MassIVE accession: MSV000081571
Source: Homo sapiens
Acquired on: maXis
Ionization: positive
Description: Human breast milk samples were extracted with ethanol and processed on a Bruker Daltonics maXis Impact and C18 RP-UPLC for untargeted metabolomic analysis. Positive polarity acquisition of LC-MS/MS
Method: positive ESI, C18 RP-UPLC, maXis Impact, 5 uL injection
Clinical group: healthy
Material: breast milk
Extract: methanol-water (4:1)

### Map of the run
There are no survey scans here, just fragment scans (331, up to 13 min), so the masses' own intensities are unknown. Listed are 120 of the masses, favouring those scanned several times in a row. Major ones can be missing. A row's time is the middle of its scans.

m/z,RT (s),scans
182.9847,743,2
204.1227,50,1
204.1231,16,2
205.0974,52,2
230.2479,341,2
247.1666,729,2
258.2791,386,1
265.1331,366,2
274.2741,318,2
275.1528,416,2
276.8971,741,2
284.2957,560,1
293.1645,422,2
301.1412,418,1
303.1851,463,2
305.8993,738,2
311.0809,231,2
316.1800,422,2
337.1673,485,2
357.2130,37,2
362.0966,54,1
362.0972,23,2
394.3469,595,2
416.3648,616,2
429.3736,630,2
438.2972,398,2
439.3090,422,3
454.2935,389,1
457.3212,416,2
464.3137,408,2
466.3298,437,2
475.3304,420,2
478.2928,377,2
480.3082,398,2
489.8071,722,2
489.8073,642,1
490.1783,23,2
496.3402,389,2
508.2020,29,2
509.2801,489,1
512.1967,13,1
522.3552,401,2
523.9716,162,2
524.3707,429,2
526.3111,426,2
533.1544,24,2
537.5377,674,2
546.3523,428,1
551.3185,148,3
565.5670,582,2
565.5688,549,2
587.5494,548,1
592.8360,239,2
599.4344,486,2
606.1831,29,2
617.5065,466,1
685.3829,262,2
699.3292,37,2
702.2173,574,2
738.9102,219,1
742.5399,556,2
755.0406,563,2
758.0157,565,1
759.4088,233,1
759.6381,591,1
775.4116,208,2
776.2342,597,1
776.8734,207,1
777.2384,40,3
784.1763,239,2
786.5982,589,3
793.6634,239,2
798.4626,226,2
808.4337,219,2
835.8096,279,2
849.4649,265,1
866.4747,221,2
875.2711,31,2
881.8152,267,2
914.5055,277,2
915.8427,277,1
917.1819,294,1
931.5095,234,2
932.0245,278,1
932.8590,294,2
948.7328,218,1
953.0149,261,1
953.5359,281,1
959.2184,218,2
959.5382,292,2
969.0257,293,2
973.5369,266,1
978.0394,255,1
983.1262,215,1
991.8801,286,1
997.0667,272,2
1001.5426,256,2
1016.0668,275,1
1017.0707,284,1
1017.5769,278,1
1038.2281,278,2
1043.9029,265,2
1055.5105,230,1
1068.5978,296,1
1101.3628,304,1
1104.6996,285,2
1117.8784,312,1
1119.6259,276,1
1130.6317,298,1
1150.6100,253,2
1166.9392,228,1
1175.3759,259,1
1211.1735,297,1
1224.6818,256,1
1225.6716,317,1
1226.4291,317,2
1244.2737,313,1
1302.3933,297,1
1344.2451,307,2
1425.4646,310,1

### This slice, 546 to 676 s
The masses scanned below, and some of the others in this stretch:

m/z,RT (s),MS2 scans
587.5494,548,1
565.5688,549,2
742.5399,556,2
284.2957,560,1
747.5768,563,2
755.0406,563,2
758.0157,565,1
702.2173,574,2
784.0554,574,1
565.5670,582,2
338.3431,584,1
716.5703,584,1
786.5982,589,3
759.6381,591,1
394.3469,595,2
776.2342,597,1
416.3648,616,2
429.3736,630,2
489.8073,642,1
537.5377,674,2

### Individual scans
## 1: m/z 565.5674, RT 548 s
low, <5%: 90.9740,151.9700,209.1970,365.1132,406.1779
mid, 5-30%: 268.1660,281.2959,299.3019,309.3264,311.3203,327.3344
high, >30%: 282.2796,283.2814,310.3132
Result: Ion formula C36H73N2O2+; adduct and structure open. This scan alone may not settle the call.

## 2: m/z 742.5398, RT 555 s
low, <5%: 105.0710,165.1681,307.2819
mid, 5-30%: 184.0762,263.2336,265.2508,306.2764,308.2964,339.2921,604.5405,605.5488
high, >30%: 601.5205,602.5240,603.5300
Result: Ion formula C41H77NO8P+; adduct and structure open. Class: Glycerophospholipids.
Annotated peaks:
184.0762: C12H10NO+
308.2964: C20H38NO+
601.5205: C39H69O4+ loss of C2H8NO4P
605.5488: C39H73O4+ loss of C2H4NO4P

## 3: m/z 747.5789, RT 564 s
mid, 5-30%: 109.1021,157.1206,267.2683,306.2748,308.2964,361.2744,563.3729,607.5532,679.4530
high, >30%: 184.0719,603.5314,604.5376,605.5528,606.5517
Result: Small ions: 109.1021 C8H13+. No confident formula. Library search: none.

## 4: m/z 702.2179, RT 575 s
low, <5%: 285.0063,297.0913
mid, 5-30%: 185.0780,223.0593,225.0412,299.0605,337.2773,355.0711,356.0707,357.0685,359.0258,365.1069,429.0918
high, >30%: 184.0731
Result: Reads as siloxane background ion.

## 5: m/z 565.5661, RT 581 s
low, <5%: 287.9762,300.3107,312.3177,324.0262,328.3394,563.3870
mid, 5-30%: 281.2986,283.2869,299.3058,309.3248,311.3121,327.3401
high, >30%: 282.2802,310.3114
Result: [M+H]+ of C36H72N2O2; probably N-[2-(hexadecanoylamino)ethyl]octadecanamide, CCCCCCCCCCCCCCCCCC(=O)NCCNC(=O)CCCCCCCCCCCCCCC or a near isomer. Class: Fatty Acyls. This scan alone may not settle the call.
Annotated peaks:
282.2802: C18H36NO+
299.3058: C18H39N2O+
310.3114: C20H40NO+

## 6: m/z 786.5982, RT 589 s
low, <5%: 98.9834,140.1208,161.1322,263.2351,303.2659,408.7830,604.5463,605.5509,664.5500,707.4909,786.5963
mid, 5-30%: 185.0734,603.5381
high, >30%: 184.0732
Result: PC 36:2, C44H84NO8P, [M+H]+; phosphatidylcholine by its class-specific fragments. Only the total of carbons and double bonds is known.
Annotated peaks:
184.0732: C5H15NO4P+
786.5963: C44H85NO8P+ precursor

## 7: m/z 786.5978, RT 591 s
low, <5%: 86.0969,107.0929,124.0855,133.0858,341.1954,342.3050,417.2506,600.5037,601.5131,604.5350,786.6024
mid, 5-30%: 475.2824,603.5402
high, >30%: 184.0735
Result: Fragments are those of a phosphatidylcholine. Mass fits PC 36:2, C44H84NO8P, as [M+H]+.
Annotated peaks:
184.0735: C5H15NO4P+
475.2824: C24H44O7P+
603.5402: C42H69NO+•
786.6024: C44H85NO8P+ precursor

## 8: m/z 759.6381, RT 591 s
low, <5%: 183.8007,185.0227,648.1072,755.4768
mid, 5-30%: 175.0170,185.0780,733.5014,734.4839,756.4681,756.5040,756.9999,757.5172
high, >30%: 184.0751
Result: Ion C43H88N2O6P+, likely [M+H]+ of C43H87N2O6P; structure open. Class: Sphingolipids.
Annotated peaks:
184.0751: C12H10NO+

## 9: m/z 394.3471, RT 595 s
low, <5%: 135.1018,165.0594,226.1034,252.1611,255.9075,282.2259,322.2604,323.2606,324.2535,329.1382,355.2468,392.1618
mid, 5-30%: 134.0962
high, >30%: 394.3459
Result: [M+H]+ of C28H43N; probably DODPA, CC(C)(C)CC(C)(C)c1ccc(Nc2ccc(C(C)(C)CC(C)(C)C)cc2)cc1 or a near isomer. Class: Benzene and substituted derivatives. This scan alone may not settle the call.
Chance of each structure for C28H43N [M+H]+:
0.43 DODPA, CC(C)(C)CC(C)(C)c1ccc(Nc2ccc(C(C)(C)CC(C)(C)C)cc2)cc1
0.09 CCCCCC(C)(C)c1ccc(Nc2ccc(C(C)(C)CCCCC)cc2)cc1
0.03 CCCC(C)C(C)(C)c1ccc(Nc2ccc(C(C)(C)C(C)CCC)cc2)cc1
0.45 none of these
Annotated peaks:
134.0962: C9H12N+
323.2606: C23H33N+•
394.3459: C28H44N+ precursor

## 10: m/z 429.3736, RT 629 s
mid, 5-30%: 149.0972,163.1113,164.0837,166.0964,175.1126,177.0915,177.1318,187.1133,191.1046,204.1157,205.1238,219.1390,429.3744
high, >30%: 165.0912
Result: Ion formula C29H49O2+; adduct and structure open.
Chance of each structure for C29H48O2 [M+H]+:
0.26 Cc1c(C)c2c(c(C)c1O)CCC(C)(C=CCC(C)CCCC(C)CCCC(C)C)O2
0.74 none of these
Annotated peaks:
149.0972: C10H13O+
163.1113: C11H15O+
165.0912: C10H13O2+
175.1126: C12H15O+
177.0915: C11H13O2+
219.1390: C14H19O2+
429.3744: C29H49O2+ precursor

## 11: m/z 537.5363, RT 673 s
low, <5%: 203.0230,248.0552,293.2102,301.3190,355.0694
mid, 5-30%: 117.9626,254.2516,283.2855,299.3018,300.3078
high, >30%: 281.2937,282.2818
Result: Tentative composition C34H69N2O2+. This scan alone may not settle the call.

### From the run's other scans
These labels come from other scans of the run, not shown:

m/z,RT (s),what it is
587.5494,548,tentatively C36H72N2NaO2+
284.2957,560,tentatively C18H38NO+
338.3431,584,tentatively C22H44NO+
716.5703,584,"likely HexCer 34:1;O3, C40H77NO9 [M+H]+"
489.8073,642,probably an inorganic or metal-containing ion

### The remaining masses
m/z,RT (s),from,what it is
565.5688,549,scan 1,probably C36H73N2O2+
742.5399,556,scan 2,C41H77NO8P+
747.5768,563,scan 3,not assigned
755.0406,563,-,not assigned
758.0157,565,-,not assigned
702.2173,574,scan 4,probably a siloxane background ion
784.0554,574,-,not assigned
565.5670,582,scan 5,"likely N-[2-(hexadecanoylamino)ethyl]octadecanamide or an isomer, C36H72N2O2 [M+H]+, usually a lab contaminant"
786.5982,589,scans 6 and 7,"PC 36:2, C44H84NO8P [M+H]+"
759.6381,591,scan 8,probably C43H87N2O6P [M+H]+
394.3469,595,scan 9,"likely DODPA or an isomer, C28H43N [M+H]+, usually a lab contaminant"
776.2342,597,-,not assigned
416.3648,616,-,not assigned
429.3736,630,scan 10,C29H49O2+
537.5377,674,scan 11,tentatively C34H69N2O2+